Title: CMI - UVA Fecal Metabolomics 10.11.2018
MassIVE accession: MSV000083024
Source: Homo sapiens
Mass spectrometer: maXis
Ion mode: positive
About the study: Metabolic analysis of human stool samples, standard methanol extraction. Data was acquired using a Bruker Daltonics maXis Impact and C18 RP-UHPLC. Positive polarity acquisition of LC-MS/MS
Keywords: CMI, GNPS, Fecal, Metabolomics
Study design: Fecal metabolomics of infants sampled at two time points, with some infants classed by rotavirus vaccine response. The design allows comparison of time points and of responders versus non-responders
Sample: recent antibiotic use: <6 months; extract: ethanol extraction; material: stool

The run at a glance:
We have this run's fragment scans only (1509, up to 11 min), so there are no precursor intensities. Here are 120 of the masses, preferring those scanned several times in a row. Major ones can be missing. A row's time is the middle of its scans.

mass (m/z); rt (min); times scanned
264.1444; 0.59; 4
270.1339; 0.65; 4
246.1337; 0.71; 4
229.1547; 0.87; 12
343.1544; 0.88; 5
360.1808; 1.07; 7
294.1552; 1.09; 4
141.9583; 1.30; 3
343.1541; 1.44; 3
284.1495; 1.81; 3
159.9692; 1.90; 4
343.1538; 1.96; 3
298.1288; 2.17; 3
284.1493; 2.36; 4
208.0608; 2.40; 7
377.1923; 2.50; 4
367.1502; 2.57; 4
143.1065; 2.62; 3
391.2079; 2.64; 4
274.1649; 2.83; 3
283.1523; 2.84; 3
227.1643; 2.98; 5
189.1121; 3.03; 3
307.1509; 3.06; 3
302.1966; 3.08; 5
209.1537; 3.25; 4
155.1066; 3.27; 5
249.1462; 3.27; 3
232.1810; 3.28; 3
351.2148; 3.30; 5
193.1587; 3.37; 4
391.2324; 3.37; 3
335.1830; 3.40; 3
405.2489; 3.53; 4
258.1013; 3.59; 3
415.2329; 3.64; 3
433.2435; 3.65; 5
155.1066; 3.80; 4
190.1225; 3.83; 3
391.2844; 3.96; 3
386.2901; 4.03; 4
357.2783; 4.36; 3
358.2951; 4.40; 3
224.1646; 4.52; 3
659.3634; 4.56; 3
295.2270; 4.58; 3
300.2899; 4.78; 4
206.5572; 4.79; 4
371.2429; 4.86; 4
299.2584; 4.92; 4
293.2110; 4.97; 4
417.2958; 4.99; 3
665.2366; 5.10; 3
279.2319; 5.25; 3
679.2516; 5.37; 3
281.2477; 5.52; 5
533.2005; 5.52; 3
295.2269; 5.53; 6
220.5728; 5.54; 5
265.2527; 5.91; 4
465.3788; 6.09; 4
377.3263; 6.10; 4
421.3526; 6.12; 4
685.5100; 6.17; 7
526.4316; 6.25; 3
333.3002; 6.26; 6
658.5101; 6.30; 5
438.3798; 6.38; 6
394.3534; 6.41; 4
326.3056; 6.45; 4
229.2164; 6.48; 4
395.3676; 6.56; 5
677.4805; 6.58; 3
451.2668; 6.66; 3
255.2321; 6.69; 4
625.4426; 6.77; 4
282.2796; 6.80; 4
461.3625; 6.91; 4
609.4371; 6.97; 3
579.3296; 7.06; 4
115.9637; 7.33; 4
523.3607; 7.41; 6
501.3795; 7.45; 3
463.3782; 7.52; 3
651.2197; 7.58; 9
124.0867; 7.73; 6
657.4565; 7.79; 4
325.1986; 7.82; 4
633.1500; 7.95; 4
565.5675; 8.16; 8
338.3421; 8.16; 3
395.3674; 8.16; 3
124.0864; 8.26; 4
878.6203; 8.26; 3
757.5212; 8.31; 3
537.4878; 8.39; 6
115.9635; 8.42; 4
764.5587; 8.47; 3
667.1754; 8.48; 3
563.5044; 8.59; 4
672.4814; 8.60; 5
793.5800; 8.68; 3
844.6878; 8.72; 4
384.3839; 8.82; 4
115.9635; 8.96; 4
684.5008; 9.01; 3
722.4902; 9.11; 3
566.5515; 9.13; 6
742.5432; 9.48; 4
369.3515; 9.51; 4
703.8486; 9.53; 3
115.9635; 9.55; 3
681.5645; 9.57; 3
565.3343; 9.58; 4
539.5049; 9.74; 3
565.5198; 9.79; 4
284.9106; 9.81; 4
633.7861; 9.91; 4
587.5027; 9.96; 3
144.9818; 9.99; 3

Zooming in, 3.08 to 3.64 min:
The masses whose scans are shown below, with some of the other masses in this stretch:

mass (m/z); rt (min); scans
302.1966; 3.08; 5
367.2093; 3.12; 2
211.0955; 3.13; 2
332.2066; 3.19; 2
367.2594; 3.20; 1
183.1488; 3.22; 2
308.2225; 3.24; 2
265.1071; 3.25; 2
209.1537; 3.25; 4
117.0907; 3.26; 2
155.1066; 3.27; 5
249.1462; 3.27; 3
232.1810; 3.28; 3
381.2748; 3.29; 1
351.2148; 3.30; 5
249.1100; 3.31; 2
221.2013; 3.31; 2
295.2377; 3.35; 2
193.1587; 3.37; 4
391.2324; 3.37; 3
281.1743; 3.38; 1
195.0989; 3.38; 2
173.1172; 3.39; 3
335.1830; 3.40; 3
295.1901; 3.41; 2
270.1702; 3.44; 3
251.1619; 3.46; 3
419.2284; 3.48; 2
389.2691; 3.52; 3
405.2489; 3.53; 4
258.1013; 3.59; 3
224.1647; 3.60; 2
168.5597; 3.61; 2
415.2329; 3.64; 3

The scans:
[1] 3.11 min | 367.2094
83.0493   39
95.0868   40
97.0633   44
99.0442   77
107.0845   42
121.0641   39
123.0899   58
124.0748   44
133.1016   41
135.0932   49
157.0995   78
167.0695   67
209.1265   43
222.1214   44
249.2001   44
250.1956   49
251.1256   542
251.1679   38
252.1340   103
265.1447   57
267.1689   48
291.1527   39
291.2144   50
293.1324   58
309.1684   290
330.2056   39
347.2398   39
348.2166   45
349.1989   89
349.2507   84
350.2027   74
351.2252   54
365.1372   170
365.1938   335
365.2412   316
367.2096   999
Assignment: Ion formula probably C18H32NaO6+.

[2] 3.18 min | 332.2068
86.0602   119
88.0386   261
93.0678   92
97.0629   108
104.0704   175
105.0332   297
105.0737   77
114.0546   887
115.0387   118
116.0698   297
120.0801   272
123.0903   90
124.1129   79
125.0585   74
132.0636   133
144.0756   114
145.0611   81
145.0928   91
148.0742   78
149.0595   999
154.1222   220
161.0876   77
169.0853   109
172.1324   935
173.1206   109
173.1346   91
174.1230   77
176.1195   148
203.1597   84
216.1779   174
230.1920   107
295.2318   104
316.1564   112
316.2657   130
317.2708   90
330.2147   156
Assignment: Ranked ion formulas (unconfirmed): C16H30NO6+, score 0.80. Assuming C16H30NO6+: peaks explained: 172.1324 C9H18NO2+, 169.0853 C9H13O3+, 154.1222 C9H16NO+, 149.0595 C9H9O2+, 125.0585 C7H9O2+, 120.0801 C8H10N+, 116.0698 C5H10NO2+, 115.0387 C5H7O3+, 114.0546 C5H8NO2+, 105.0332 C7H5O+, 104.0704 C4H10NO2+, 88.0386 C3H6NO2+, 86.0602 C4H8NO+. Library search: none.

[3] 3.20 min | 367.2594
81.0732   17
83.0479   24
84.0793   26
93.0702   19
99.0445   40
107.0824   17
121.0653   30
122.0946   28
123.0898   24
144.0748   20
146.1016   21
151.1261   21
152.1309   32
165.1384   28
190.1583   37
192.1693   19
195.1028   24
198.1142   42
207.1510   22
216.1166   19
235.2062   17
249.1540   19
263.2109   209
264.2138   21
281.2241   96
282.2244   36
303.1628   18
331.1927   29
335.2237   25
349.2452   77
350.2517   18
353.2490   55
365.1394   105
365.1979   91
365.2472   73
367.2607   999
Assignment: Low-mass fragments fit 165.1384 C10H17N2+, 93.0702 C7H9+. No formula scored well. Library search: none.

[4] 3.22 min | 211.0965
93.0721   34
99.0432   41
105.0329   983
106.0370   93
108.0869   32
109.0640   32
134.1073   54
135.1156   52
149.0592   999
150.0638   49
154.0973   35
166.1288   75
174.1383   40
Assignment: Likely 2-(2-Hydroxyethoxy)ethyl benzoate, O=C(OCCOCCO)c1ccccc1 (C11H14O4, [M+H]+). Class: Benzene and substituted derivatives. This scan alone may not settle the call.
Assigned peaks: 149.0592 C9H9O2+ (*CCOC(=O)c1ccccc1); 105.0329 C7H5O+ benzoyl; 99.0432 C5H7O2+
Candidates for C11H14O4 [M+H]+, with the chance of each: 2-(2-Hydroxyethoxy)ethyl benzoate, O=C(OCCOCCO)c1ccccc1 (77%); none of these (23%)

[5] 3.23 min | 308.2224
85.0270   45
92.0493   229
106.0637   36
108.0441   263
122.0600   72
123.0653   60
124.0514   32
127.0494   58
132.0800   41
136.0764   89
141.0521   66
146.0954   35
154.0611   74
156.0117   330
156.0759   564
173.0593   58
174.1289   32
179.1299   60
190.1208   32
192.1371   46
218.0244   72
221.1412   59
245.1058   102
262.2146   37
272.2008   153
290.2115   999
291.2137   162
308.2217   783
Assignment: Likely formula C18H29NO3 ([M+H]+, ion C18H30NO3+).
Assigned peaks: 308.2217 C18H30NO3+ precursor; 290.2115 C18H28NO2+ (H2O lost); 272.2008 C18H26NO+ (2 H2O lost); 192.1371 C12H18NO+; 136.0764 C8H10NO+; 132.0800 C9H10N+; 122.0600 C7H8NO+; 108.0441 C6H6NO+; 92.0493 C6H6N+

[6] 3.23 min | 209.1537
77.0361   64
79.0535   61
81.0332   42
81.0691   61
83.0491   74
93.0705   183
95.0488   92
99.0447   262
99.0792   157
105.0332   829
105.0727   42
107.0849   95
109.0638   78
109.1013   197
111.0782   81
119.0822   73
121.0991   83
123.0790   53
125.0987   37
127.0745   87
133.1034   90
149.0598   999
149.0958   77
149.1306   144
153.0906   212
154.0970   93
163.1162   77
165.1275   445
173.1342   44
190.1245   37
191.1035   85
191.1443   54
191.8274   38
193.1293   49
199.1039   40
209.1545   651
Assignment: Likely formula C13H20O2 ([M+H]+, ion C13H21O2+). This scan alone may not settle the call.
Assigned peaks: 209.1545 C13H21O2+ precursor; 165.1275 C11H17O+ (C2H4O lost); 153.0906 C9H13O2+ (C4H8 lost); 149.0958 C10H13O+ (C3H8O lost); 127.0745 C7H11O2+ (C6H10 lost); 109.1013 C8H13+; 109.0638 C7H9O+; 107.0849 C8H11+; 105.0332 C7H5O+; 99.0447 C5H7O2+; 95.0488 C6H7O+; 93.0705 C7H9+; 83.0491 C5H7O+; 81.0691 C6H9+; 81.0332 C5H5O+; 79.0535 C6H7+
Candidates for C13H20O2 [M+H]+, with the chance of each: CC(=O)C=CC12OC1(C)CCCC2(C)C (11%); CC1=CC(=O)CC(C)(C)C1C=CC(C)O (6%); none of these (83%)

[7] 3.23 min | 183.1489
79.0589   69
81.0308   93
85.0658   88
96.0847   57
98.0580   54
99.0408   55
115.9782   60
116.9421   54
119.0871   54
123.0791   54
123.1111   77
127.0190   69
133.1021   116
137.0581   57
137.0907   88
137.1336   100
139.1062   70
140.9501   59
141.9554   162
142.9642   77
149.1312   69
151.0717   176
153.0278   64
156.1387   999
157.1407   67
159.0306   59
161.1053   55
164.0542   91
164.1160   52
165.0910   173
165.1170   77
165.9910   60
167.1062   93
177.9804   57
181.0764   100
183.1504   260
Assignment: Ion formula probably C10H19N2O+.
Assigned peaks: 183.1504 C10H19N2O+ precursor; 156.1387 C9H18NO+ (HCN lost)

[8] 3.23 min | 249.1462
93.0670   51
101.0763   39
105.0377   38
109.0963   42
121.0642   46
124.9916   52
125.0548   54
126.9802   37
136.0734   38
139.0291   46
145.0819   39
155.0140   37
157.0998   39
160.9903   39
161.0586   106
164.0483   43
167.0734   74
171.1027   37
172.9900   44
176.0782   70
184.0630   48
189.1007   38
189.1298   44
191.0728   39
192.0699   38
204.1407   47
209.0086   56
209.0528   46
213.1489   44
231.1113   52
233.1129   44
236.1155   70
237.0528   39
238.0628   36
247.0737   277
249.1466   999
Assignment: Low-mass fragments fit 121.0642 C8H9O+. No formula scored well. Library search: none.

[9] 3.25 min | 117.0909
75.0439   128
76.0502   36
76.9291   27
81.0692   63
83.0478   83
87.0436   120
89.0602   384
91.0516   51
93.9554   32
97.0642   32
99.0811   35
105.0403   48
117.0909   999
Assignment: Likely formula C6H12O2 ([M+H]+, ion C6H13O2+). Class: Fatty Acyls.
Assigned peaks: 117.0909 C6H13O2+ precursor; 99.0811 C6H11O+ (H2O lost); 89.0602 C4H9O2+ (C2H4 lost); 87.0436 C4H7O2+ (C2H6 lost); 81.0692 C6H9+ (2 H2O lost); 75.0439 C3H7O2+ (C3H6 lost)
Candidates for C6H12O2 [M+H]+, with the chance of each: hexanoate, CCCCCC(=O)O (37%); 4-Methylvaleric acid, CC(C)CCC(=O)O (7%); 2-Methylvaleric Acid, CCCC(C)C(=O)O (4%); 2,2-dimethylbutyric acid, CCC(C)(C)C(=O)O (3%); 2-ethylbutyric acid, CCC(CC)C(=O)O (3%); none of these (46%)

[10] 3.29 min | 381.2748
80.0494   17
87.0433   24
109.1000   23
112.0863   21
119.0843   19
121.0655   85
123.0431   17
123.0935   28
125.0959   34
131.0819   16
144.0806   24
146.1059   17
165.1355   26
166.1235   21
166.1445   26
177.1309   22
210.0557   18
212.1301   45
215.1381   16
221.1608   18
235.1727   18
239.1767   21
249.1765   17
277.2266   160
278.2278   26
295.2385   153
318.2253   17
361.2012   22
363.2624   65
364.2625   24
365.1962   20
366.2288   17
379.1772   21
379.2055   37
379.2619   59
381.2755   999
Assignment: Ion formula probably C21H37N2O4+.

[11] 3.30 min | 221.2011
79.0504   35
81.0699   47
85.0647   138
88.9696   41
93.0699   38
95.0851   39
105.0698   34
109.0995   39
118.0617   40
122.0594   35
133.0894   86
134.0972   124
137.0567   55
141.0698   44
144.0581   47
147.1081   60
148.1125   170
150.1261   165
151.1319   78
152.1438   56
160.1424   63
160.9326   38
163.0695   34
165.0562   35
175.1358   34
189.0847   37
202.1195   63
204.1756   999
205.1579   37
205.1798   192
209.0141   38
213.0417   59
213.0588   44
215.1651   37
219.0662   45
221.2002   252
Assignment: Ion formula probably C14H25N2+.

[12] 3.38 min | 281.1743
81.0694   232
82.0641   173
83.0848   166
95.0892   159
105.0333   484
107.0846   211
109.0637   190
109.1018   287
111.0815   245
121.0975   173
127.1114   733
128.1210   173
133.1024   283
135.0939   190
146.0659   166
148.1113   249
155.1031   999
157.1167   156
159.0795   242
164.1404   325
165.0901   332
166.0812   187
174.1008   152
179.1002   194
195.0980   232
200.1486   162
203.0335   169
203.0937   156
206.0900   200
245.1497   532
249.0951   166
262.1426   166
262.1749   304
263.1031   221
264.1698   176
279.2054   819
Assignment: Low-mass fragments fit 148.1113 C10H14N+, 127.1114 C8H15O+, 81.0694 C6H9+. No formula scored well. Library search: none.

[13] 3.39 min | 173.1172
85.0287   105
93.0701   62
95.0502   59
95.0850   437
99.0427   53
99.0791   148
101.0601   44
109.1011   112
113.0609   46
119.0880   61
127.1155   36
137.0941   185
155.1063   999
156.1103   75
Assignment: Likely formula C9H16O3 ([M+H]+, ion C9H17O3+).
Assigned peaks: 155.1063 C9H15O2+ (H2O lost); 109.1011 C8H13+ (CH2O2 + H2O lost); 101.0601 C5H9O2+ (C4H8O lost); 95.0850 C7H11+ (C2H6O3 lost); 93.0701 C7H9+; 85.0287 C4H5O2+ (C5H12O lost)
Candidates for C9H16O3 [M+H]+, with the chance of each: 4-oxononanoic acid, CCCCCC(=O)CCC(=O)O (20%); 6-(2-hydroxybutyl)oxan-2-one, CCC(O)CC1CCCC(=O)O1 (6%); none of these (74%)

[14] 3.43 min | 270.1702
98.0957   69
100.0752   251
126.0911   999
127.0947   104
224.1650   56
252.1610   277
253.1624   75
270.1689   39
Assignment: Ion formula probably C14H24NO4+. This scan alone may not settle the call.
Assigned peaks: 270.1689 C14H24NO4+ precursor; 224.1650 C13H22NO2+ (CH2O2 lost); 126.0911 C7H12NO+; 100.0752 C5H10NO+; 98.0957 C6H12N+

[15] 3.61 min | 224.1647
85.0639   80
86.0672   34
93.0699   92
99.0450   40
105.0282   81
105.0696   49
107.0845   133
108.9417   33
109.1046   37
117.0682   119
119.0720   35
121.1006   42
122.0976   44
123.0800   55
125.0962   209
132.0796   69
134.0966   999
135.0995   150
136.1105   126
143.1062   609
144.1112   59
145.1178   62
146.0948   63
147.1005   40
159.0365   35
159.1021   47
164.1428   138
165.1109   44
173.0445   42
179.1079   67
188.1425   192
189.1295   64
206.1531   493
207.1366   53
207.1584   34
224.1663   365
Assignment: Likely formula C13H21NO2 ([M+H]+, ion C13H22NO2+).
Assigned peaks: 224.1663 C13H22NO2+ precursor; 207.1366 C13H19O2+ (NH3 lost); 206.1531 C13H20NO+ (H2O lost); 188.1425 C13H18N+ (2 H2O lost); 164.1428 C11H18N+ (C2H4O2 lost); 143.1062 C8H15O2+ (C5H7N lost); 134.0966 C9H12N+ (C4H10O2 lost); 125.0962 C8H13O+ (C5H9NO lost); 123.0800 C8H11O+; 121.1006 C9H13+; 107.0845 C8H11+; 105.0696 C8H9+; 93.0699 C7H9+; 85.0639 C5H9O+

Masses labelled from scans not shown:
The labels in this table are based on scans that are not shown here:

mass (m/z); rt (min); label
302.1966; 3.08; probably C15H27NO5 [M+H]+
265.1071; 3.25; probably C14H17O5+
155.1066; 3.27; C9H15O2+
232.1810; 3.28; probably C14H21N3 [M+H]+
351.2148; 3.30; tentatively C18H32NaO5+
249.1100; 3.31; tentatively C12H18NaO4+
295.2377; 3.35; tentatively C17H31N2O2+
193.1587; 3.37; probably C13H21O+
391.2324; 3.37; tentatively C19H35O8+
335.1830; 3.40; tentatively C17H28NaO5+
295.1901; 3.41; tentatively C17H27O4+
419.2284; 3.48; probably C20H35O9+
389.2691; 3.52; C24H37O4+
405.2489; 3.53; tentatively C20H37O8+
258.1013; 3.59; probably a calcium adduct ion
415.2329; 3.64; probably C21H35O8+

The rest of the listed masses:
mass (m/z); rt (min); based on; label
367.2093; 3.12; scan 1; tentatively C18H32NaO6+
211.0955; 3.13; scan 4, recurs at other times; likely 2-(2-Hydroxyethoxy)ethyl benzoate, C11H14O4 [M+H]+, usually a lab contaminant (perhaps background, or a peak's tail)
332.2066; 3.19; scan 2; unknown
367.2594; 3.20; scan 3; unknown
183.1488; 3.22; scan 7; tentatively C10H19N2O+
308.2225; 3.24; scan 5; probably C18H29NO3 [M+H]+
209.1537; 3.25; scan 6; probably C13H20O2 [M+H]+
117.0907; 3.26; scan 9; probably C6H12O2 [M+H]+
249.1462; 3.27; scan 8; unknown
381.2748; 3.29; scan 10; tentatively C21H37N2O4+
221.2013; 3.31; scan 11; tentatively C14H25N2+
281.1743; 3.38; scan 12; unknown
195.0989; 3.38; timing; probably [M+Na]+ of the molecule that gives 173.1172 (C9H16O3)
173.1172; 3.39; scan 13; probably C9H16O3 [M+H]+
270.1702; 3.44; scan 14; tentatively C14H24NO4+
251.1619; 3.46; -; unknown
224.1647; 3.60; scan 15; probably C13H21NO2 [M+H]+
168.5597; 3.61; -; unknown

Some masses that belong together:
- At 3.39 min, 2 masses probably come from one molecule, C9H16O3: 173.1172 [M+H]+ and 195.0989 [M+Na]+.